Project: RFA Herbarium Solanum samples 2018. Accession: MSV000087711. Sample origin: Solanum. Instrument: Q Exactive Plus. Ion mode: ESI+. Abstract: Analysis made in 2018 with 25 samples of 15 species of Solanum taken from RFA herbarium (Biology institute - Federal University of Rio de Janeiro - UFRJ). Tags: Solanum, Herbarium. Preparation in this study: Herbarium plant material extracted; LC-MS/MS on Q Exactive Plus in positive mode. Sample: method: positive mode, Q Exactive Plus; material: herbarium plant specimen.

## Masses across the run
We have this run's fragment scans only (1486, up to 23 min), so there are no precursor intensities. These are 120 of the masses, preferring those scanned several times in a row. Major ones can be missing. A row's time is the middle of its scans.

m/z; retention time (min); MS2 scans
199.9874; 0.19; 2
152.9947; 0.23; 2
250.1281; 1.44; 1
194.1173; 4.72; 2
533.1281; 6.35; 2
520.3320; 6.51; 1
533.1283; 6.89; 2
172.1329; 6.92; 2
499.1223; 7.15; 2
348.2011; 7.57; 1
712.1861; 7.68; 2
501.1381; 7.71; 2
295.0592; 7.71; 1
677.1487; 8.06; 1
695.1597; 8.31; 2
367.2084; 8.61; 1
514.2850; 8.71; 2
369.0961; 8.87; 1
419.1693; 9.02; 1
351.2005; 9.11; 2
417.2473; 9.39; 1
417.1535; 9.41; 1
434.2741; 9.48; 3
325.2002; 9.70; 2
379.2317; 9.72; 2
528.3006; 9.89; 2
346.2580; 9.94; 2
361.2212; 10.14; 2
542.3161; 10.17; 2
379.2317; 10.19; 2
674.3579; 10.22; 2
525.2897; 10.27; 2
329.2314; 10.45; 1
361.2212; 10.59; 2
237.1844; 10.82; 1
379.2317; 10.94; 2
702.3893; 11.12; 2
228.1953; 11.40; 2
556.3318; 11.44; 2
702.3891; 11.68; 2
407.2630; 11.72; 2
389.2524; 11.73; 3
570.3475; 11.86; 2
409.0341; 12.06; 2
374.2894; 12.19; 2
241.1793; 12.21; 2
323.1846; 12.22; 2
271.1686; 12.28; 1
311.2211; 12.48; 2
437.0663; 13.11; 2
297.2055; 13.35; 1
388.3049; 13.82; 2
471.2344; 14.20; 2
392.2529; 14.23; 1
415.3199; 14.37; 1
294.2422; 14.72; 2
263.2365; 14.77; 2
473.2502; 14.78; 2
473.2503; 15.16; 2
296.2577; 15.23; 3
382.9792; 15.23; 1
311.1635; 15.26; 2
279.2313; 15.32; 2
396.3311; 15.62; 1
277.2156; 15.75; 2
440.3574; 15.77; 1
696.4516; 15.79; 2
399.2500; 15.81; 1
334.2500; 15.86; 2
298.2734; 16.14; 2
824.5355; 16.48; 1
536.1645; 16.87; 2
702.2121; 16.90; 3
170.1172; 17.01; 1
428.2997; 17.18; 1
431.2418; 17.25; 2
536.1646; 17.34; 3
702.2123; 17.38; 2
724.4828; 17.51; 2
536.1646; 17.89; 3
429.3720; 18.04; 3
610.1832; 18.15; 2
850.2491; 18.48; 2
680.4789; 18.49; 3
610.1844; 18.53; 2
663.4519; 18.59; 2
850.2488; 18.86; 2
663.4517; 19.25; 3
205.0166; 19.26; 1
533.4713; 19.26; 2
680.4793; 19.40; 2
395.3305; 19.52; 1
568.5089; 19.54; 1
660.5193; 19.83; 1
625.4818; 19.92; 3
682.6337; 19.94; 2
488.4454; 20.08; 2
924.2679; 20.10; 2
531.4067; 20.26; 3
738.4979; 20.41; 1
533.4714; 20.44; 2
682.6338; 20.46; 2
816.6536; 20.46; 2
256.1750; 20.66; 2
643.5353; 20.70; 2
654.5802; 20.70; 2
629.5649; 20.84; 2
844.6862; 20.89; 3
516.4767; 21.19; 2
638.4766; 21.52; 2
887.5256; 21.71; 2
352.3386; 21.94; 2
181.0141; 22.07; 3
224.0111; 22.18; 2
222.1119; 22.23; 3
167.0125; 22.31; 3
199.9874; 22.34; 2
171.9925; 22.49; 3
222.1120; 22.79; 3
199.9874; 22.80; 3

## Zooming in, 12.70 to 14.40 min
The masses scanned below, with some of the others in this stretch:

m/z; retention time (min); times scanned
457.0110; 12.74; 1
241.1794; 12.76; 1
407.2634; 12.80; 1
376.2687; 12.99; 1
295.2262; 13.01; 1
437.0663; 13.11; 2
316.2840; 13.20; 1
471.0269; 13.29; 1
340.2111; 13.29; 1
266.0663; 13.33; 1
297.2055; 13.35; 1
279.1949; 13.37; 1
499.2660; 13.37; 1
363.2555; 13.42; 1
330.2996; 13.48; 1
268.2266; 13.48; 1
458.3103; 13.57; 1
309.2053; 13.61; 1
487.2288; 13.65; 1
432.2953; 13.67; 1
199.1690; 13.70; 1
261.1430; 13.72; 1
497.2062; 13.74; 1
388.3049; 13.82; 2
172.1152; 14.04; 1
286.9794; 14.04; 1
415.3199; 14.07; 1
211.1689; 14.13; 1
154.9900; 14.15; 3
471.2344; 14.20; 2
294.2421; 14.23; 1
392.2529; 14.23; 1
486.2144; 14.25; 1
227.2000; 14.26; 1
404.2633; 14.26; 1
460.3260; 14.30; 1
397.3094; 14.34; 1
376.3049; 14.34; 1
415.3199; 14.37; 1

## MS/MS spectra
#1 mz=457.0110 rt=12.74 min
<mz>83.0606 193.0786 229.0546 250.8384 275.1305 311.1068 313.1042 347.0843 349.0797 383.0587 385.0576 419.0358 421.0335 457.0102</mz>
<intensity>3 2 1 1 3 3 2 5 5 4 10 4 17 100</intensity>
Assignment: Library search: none. No formula scored well. Precursor loses HCl to 421.0335. Fragments with one fitting formula: 83.0606 C4H7N2+.

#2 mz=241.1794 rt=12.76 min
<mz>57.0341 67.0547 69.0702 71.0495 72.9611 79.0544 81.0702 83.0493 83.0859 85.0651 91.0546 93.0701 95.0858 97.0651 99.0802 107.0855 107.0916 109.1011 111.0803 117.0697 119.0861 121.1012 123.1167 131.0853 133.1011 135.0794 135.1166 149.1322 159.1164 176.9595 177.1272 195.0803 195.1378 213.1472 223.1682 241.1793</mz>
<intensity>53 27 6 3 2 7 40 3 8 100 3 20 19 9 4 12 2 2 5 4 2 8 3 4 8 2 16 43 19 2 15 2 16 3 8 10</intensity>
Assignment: Tentatively the lipid FA 12:2;O ethyl ester (C14H24O3, [M+H]+). Confidence 0.68.
Peak assignments: 57.0341 = C3H5O+; 67.0547 = C5H7+; 69.0702 = C5H9+; 79.0544 = C6H7+; 81.0702 = C6H9+; 83.0859 = C6H11+; 85.0651 = C5H9O+; 93.0701 = C7H9+; 95.0858 = C7H11+; 97.0651 = C6H9O+; 107.0855 = C8H11+; 111.0803 = C7H11O+; 117.0697 = C9H9+; 121.1012 = C9H13+; 131.0853 = C10H11+; 135.1166 = C10H15+; 149.1322 = C11H17+ (loss of C3H8O3); 159.1164 = C12H15+; 177.1272 = C12H17O+; 195.1378 = C12H19O2+ (loss of C2H6O); 223.1682 = C14H23O2+ (loss of H2O); 241.1793 = C14H25O3+ (precursor)

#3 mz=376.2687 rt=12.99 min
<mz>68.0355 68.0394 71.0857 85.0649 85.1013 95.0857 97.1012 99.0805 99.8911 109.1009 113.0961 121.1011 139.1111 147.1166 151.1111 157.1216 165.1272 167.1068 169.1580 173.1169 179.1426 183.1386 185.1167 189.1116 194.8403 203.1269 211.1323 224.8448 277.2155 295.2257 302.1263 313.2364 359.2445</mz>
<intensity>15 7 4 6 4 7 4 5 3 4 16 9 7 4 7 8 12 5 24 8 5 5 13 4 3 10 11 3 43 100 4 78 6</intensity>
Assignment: Ion C19H38NO6+, likely [M+NH4]+ of C19H34O6; structure open. Confidence 0.85.
Peak assignments: 85.0649 = C5H9O+; 95.0857 = C7H11+; 97.1012 = C7H13+; 99.0805 = C6H11O+; 113.0961 = C7H13O+; 121.1011 = C9H13+; 139.1111 = C9H15O+; 151.1111 = C10H15O+; 157.1216 = C9H17O2+; 165.1272 = C11H17O+; 167.1068 = C10H15O2+; 169.1580 = C11H21O+; 173.1169 = C9H17O3+; 179.1426 = C12H19O+; 183.1386 = C11H19O2+; 185.1167 = C10H17O3+; 189.1116 = C9H17O4+; 203.1269 = C10H19O4+; 277.2155 = C18H29O2+; 295.2257 = C18H31O3+; 313.2364 = C18H33O4+ (loss of CH5NO2)

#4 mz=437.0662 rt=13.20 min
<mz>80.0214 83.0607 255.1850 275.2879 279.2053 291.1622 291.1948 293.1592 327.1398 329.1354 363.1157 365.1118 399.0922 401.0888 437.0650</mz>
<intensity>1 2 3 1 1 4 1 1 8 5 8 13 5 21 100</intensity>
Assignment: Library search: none. No formula scored well. Precursor loses HCl to 401.0888. Fragments with one fitting formula: 83.0607 C4H7N2+.

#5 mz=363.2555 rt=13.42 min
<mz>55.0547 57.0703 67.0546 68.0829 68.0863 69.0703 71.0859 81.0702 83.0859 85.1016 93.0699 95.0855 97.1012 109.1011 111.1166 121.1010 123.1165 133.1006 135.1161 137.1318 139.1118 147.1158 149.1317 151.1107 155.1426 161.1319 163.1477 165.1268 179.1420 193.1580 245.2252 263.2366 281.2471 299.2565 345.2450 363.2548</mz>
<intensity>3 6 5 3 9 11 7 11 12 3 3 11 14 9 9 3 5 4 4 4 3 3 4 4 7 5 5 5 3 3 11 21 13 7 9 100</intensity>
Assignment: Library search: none. Candidate ion formulas, none certain: C19H39O4S+, score 0.60. If right, neutral C19H38O4S, [M+H]+. Under C19H39O4S+: fragment formulas: 345.2450 C19H37O3S+, 299.2565 C18H35O3+, 281.2471 C18H33O2+, 263.2366 C18H31O+, 245.2252 C18H29+, 193.1580 C13H21O+, 179.1420 C12H19O+, 165.1268 C11H17O+, 163.1477 C12H19+, 161.1319 C12H17+, 155.1426 C10H19O+, 151.1107 C10H15O+, 149.1317 C11H17+, 147.1158 C11H15+, 139.1118 C9H15O+, 137.1318 C10H17+, 135.1161 C10H15+, 133.1006 C10H13+, 123.1165 C9H15+, 121.1010 C9H13+, 111.1166 C8H15+, 109.1011 C8H13+, 97.1012 C7H13+, 95.0855 C7H11+, 93.0699 C7H9+, 85.1016 C6H13+, 83.0859 C6H11+, 81.0702 C6H9+, 71.0859 C5H11+, 69.0703 C5H9+, 67.0546 C5H7+, 57.0703 C4H9+, 55.0547 C4H7+. Precursor loses H2O to 345.2450.

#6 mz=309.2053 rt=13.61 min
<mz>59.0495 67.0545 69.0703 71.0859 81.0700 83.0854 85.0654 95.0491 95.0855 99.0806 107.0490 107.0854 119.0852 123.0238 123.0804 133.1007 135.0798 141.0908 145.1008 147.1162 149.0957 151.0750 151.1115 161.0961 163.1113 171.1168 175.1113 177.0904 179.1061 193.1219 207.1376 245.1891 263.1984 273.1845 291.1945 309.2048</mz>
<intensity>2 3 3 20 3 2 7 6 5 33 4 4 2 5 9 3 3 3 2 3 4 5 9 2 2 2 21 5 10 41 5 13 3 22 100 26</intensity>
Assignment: Tentatively the lipid FA 18:4;O2 (C18H28O4, [M+H]+). Confidence 0.67.
Peak assignments: 71.0859 = C5H11+; 85.0654 = C5H9O+; 95.0491 = C6H7O+; 95.0855 = C7H11+; 99.0806 = C6H11O+; 107.0490 = C7H7O+; 123.0804 = C8H11O+; 151.0750 = C9H11O2+; 151.1115 = C10H15O+; 175.1113 = C12H15O+; 177.0904 = C11H13O2+; 179.1061 = C11H15O2+; 193.1219 = C12H17O2+; 207.1376 = C13H19O2+; 245.1891 = C17H25O+ (loss of CH2O2 + H2O); 273.1845 = C18H25O2+ (loss of 2 H2O); 291.1945 = C18H27O3+ (loss of H2O); 309.2048 = C18H29O4+ (precursor)

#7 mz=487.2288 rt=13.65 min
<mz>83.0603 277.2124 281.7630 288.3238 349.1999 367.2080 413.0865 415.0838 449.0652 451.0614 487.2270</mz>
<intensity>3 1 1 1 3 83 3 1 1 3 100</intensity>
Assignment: Best ion formula, uncertain: C25H36NaO8+. Confidence 0.81.
Chance of each structure for C25H36O8 [M+Na]+: COC(CC(CCOC(=O)c1ccc(O)cc1)C(=O)O)C1=CCCC(OCCCC(C)C)O1 (17%); none of these (83%)
Peak assignments: 367.2080 = C18H32NaO6+; 487.2270 = C25H36NaO8+ (precursor)

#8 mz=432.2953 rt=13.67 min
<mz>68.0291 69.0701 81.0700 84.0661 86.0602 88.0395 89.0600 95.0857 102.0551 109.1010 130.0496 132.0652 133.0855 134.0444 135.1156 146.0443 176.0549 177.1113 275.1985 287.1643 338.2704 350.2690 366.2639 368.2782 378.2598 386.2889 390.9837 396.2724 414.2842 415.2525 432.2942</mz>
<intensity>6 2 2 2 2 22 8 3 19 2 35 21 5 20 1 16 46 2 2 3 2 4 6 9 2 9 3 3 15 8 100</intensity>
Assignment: Best ion formula, uncertain: C22H42NO7+. Confidence 0.62.
Peak assignments: 81.0700 = C6H9+; 86.0602 = C4H8NO+; 88.0395 = C3H6NO2+; 89.0600 = C4H9O2+; 95.0857 = C7H11+; 102.0551 = C4H8NO2+; 130.0496 = C5H8NO3+; 132.0652 = C5H10NO3+; 133.0855 = C6H13O3+; 134.0444 = C4H8NO4+; 146.0443 = C5H8NO4+; 176.0549 = C6H10NO5+; 177.1113 = C8H17O4+; 350.2690 = C21H36NO3+; 366.2639 = C21H36NO4+; 368.2782 = C21H38NO4+ (loss of CH2O2 + H2O); 386.2889 = C21H40NO5+ (loss of CH2O2); 396.2724 = C22H38NO5+ (loss of 2 H2O); 414.2842 = C22H40NO6+ (loss of H2O); 432.2942 = C22H42NO7+ (precursor)

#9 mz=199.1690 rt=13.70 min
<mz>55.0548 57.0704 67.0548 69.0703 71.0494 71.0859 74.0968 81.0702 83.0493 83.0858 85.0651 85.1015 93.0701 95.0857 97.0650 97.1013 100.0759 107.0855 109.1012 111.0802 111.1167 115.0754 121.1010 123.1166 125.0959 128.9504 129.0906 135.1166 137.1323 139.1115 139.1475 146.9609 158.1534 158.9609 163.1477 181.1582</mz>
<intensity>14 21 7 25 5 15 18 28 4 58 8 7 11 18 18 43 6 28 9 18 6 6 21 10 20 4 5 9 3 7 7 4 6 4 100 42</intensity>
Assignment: [M+H]+ of C12H22O2; best candidate, uncertain: 5-Dodecanolide, CCCCCCCC1CCCC(=O)O1. Confidence 0.68.
Chance of each structure for C12H22O2 [M+H]+: 5-Dodecanolide, CCCCCCCC1CCCC(=O)O1 (68%); gamma-Dodecalactone, CCCCCCCCC1CCC(=O)O1 (5%); 7-Hexyloxepan-2-one, CCCCCCC1CCCCC(=O)O1 (5%); none of these (22%)
Peak assignments: 55.0548 = C4H7+; 57.0704 = C4H9+; 67.0548 = C5H7+; 69.0703 = C5H9+; 71.0494 = C4H7O+; 71.0859 = C5H11+; 81.0702 = C6H9+; 83.0493 = C5H7O+; 83.0858 = C6H11+; 85.0651 = C5H9O+; 85.1015 = C6H13+; 93.0701 = C7H9+; 95.0857 = C7H11+; 97.0650 = C6H9O+; 97.1013 = C7H13+; 107.0855 = C8H11+; 109.1012 = C8H13+ (loss of C4H10O2); 111.0802 = C7H11O+ (loss of C5H12O); 111.1167 = C8H15+ (loss of C4H8O2); 115.0754 = C6H11O2+ (loss of C6H12); 121.1010 = C9H13+; 123.1166 = C9H15+ (loss of C3H8O2); 125.0959 = C8H13O+ (loss of C4H10O); 129.0906 = C7H13O2+ (loss of C5H10); 135.1166 = C10H15+; 139.1115 = C9H15O+ (loss of C3H8O); 139.1475 = C10H19+ (loss of C2H4O2); 163.1477 = C12H19+ (loss of 2 H2O); 181.1582 = C12H21O+ (loss of H2O)

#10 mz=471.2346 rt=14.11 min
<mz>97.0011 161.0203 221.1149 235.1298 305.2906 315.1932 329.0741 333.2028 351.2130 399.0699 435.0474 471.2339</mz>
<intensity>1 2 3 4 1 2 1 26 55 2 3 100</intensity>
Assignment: Ion C25H36NaO7+, likely [M+Na]+ of C25H36O7; structure open. Confidence 0.78.
Peak assignments: 221.1149 = C11H18NaO3+; 235.1298 = C12H20NaO3+; 333.2028 = C18H30NaO4+; 351.2130 = C18H32NaO5+; 471.2339 = C25H36NaO7+ (precursor)

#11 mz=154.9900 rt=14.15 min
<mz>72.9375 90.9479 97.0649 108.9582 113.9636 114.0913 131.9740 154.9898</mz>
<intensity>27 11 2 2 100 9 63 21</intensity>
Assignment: Likely inorganic or metal-containing ion. Confidence 0.80.

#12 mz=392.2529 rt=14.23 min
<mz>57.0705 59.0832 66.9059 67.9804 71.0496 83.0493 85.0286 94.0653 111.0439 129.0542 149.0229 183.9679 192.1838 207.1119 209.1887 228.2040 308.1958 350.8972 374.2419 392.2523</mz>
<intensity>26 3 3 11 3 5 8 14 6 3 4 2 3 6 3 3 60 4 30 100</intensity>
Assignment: Ion C21H34N3O4+, likely [M+H]+ of C21H33N3O4; structure open. Confidence 0.82.
Chance of each structure for C21H33N3O4 [M+H]+: CC(C)(C)C(=O)Nc1cc(NC(=O)C(C)(C)C)c(O)c(NC(=O)C(C)(C)C)c1 (in silico) (16%); none of these (84%)
Peak assignments: 57.0705 = C4H9+; 71.0496 = C4H7O+; 83.0493 = C5H7O+; 85.0286 = C4H5O2+; 94.0653 = C6H8N+; 111.0439 = C6H7O2+; 129.0542 = C6H9O3+; 149.0229 = C8H5O3+; 207.1119 = C11H15N2O2+; 209.1887 = C14H25O+; 308.1958 = C16H26N3O3+ (loss of C5H8O); 374.2419 = C21H32N3O3+ (loss of H2O); 392.2523 = C21H34N3O4+ (precursor)

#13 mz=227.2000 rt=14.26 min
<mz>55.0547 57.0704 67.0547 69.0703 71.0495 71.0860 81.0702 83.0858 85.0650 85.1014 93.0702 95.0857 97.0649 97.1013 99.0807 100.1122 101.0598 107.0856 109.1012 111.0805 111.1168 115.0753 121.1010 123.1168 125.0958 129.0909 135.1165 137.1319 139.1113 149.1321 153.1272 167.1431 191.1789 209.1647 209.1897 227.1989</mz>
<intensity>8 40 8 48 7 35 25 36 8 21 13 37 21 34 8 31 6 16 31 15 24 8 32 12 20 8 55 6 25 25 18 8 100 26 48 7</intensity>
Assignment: Ion formula C14H27O2+; adduct and structure open. Confidence 1.00.
Peak assignments: 55.0547 = C4H7+; 57.0704 = C4H9+; 67.0547 = C5H7+; 69.0703 = C5H9+; 71.0495 = C4H7O+; 71.0860 = C5H11+; 81.0702 = C6H9+; 83.0858 = C6H11+; 85.0650 = C5H9O+; 85.1014 = C6H13+; 93.0702 = C7H9+; 95.0857 = C7H11+; 97.0649 = C6H9O+; 97.1013 = C7H13+; 99.0807 = C6H11O+; 101.0598 = C5H9O2+; 107.0856 = C8H11+; 109.1012 = C8H13+; 111.0805 = C7H11O+; 111.1168 = C8H15+; 115.0753 = C6H11O2+; 121.1010 = C9H13+; 123.1168 = C9H15+; 125.0958 = C8H13O+; 129.0909 = C7H13O2+ (loss of C7H14); 137.1319 = C10H17+ (loss of C4H10O2); 139.1113 = C9H15O+ (loss of C5H12O); 149.1321 = C11H17+; 153.1272 = C10H17O+ (loss of C4H10O); 167.1431 = C11H19O+ (loss of C3H8O); 191.1789 = C14H23+ (loss of 2 H2O); 209.1897 = C14H25O+ (loss of H2O); 227.1989 = C14H27O2+ (precursor)

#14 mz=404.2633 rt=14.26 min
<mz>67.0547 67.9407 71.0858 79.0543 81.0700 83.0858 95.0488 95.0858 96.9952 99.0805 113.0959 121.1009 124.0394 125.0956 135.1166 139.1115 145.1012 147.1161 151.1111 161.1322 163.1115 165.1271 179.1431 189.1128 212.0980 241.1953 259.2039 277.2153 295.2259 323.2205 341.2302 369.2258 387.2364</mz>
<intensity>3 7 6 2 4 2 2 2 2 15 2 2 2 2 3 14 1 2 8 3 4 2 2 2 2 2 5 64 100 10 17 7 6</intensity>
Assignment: Ion C20H38NO7+, likely [M+NH4]+ of C20H34O7; structure open. Confidence 0.90.
Peak assignments: 71.0858 = C5H11+; 99.0805 = C6H11O+; 139.1115 = C9H15O+; 151.1111 = C10H15O+; 277.2153 = C18H29O2+; 295.2259 = C18H31O3+; 323.2205 = C19H31O4+; 369.2258 = C20H33O6+ (loss of H2O + NH3); 387.2364 = C20H35O7+ (loss of NH3)

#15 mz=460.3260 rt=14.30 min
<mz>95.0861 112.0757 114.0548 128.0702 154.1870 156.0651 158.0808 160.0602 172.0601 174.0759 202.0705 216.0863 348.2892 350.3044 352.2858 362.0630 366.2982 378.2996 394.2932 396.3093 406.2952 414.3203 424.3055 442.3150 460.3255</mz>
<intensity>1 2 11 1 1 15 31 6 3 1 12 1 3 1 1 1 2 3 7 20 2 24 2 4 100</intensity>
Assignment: Ion C24H46NO7+, likely [M+H]+ of C24H45NO7; structure open. Confidence 0.86.
Peak assignments: 112.0757 = C6H10NO+; 114.0548 = C5H8NO2+; 156.0651 = C7H10NO3+; 158.0808 = C7H12NO3+; 160.0602 = C6H10NO4+; 172.0601 = C7H10NO4+; 202.0705 = C8H12NO5+; 348.2892 = C22H38NO2+; 378.2996 = C23H40NO3+; 394.2932 = C23H40NO4+; 396.3093 = C23H42NO4+ (loss of CH2O2 + H2O); 406.2952 = C24H40NO4+ (loss of 3 H2O); 414.3203 = C23H44NO5+ (loss of CH2O2); 424.3055 = C24H42NO5+ (loss of 2 H2O); 442.3150 = C24H44NO6+ (loss of H2O); 460.3255 = C24H46NO7+ (precursor)

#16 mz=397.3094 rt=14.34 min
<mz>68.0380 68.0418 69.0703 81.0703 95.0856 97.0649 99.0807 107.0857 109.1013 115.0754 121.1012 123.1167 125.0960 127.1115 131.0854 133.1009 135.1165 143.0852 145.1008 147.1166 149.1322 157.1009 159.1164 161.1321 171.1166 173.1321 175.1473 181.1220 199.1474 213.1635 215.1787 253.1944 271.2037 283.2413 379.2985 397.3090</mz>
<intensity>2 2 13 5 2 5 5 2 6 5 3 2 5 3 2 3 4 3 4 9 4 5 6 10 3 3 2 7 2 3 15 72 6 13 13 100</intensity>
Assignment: Ion formula C27H41O2+; adduct and structure open. Confidence 1.00.
Peak assignments: 69.0703 = C5H9+; 81.0703 = C6H9+; 97.0649 = C6H9O+; 99.0807 = C6H11O+; 109.1013 = C8H13+; 115.0754 = C6H11O2+; 121.1012 = C9H13+; 125.0960 = C8H13O+; 133.1009 = C10H13+; 135.1165 = C10H15+; 143.0852 = C11H11+; 145.1008 = C11H13+; 147.1166 = C11H15+; 149.1322 = C11H17+; 157.1009 = C12H13+; 159.1164 = C12H15+; 161.1321 = C12H17+; 171.1166 = C13H15+; 181.1220 = C11H17O2+; 215.1787 = C16H23+; 253.1944 = C19H25+; 283.2413 = C21H31+; 379.2985 = C27H39O+ (loss of H2O); 397.3090 = C27H41O2+ (precursor)

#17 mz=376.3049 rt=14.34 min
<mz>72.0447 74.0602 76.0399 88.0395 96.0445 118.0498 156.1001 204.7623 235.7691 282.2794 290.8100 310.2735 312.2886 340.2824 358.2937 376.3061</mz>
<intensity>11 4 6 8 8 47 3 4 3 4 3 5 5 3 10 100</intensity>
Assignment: Ion C20H42NO5+, likely [M+H]+ of C20H41NO5; structure open. Confidence 0.96. Class: Carboxylic acids and derivatives.
Chance of each structure for C20H41NO5 [M+H]+: CCCCCCCCCCCCCCC(O)C(O)C(CO)NCC(=O)O (in silico) (19%); none of these (81%)
Peak assignments: 72.0447 = C3H6NO+; 74.0602 = C3H8NO+; 76.0399 = C2H6NO2+; 88.0395 = C3H6NO2+; 96.0445 = C5H6NO+; 118.0498 = C4H8NO3+; 282.2794 = C18H36NO+ (loss of C2H6O4); 310.2735 = C19H36NO2+; 312.2886 = C19H38NO2+ (loss of CH2O2 + H2O); 358.2937 = C20H40NO4+ (loss of H2O); 376.3061 = C20H42NO5+ (precursor)

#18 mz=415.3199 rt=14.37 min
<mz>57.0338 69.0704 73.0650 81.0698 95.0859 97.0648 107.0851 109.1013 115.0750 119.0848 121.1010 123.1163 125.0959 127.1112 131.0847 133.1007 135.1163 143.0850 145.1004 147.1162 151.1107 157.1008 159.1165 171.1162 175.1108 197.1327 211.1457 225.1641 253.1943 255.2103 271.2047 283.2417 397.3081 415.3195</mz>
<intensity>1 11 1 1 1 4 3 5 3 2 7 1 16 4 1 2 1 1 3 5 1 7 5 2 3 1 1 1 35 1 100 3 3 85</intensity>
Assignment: diosgenin, C27H42O3, [M+H]+, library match (level 2). SMILES CC1CCC2(OC1)OC1CC3C4CC=C5CC(O)CCC5(C)C4CCC3(C)C1C2C No standard was run, so an isomer is possible. (Lipids and lipid-like molecules / Prenol lipids).
Peak assignments: 107.0851 = C8H11+; 109.1013 = C8H13+; 115.0750 = C6H11O2+; 119.0848 = C9H11+; 121.1010 = C9H13+; 123.1163 = C9H15+; 125.0959 = C8H13O+; 131.0847 = C10H11+; 133.1007 = C10H13+; 135.1163 = C10H15+; 145.1004 = C11H13+; 147.1162 = C11H15+; 151.1107 = C10H15O+; 157.1008 = C12H13+; 159.1165 = C12H15+; 171.1162 = C13H15+; 175.1108 = C12H15O+; 197.1327 = C15H17+; 225.1641 = C17H21+; 253.1943 = C19H25+; 271.2047 = C19H27O+; 283.2417 = C21H31+; 415.3195 = C27H43O3+ (precursor)

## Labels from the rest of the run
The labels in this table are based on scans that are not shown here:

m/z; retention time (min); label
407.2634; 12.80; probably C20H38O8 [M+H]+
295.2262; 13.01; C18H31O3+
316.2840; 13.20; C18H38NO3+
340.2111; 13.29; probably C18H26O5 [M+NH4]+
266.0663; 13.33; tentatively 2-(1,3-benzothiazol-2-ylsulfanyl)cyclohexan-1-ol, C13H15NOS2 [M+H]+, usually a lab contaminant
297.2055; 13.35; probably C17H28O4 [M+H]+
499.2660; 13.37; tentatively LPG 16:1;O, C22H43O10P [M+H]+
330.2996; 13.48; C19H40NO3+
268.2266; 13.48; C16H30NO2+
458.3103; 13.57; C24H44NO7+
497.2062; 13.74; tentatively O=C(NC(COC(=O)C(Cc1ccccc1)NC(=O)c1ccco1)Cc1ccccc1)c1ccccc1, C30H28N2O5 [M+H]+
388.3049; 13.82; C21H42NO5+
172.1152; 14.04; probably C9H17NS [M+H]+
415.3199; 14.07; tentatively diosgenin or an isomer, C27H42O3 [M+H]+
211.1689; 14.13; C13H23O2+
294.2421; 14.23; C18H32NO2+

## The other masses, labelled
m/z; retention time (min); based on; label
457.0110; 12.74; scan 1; no label
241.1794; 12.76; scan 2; tentatively FA 12:2;O ethyl ester, C14H24O3 [M+H]+
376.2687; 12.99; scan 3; probably C19H34O6 [M+NH4]+
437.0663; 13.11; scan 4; no label
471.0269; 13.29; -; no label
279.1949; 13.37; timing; probably [M+H-H2O]+ of the molecule that gives 297.2055 (C17H28O4)
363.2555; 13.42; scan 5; no label
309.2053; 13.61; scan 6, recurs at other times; tentatively FA 18:4;O2, C18H28O4 [M+H]+ (perhaps background, or a peak's tail)
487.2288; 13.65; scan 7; tentatively C25H36NaO8+
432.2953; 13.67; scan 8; tentatively C22H42NO7+
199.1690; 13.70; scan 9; tentatively 5-Dodecanolide, C12H22O2 [M+H]+
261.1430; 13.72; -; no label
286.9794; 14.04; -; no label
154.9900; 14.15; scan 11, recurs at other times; probably an inorganic or metal-containing ion (perhaps background, or a peak's tail)
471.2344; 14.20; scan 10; probably C25H36O7 [M+Na]+
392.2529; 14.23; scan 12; probably C21H33N3O4 [M+H]+
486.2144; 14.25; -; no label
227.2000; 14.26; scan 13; C14H27O2+
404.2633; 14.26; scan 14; probably C20H34O7 [M+NH4]+
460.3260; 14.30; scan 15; probably C24H45NO7 [M+H]+
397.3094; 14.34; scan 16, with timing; probably [M+H-H2O]+ of the molecule that gives 415.3199 (putatively diosgenin)
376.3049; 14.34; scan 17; probably C20H41NO5 [M+H]+
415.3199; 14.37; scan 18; putatively diosgenin, C27H42O3 [M+H]+

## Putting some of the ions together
- At 13.35 min, 2 masses probably come from one molecule, C17H28O4: 297.2055 [M+H]+ and 279.1949 [M+H-H2O]+.
- At 14.37 min, 2 masses probably come from one molecule, putatively diosgenin (C27H42O3): 415.3199 [M+H]+ and 397.3094 [M+H-H2O]+.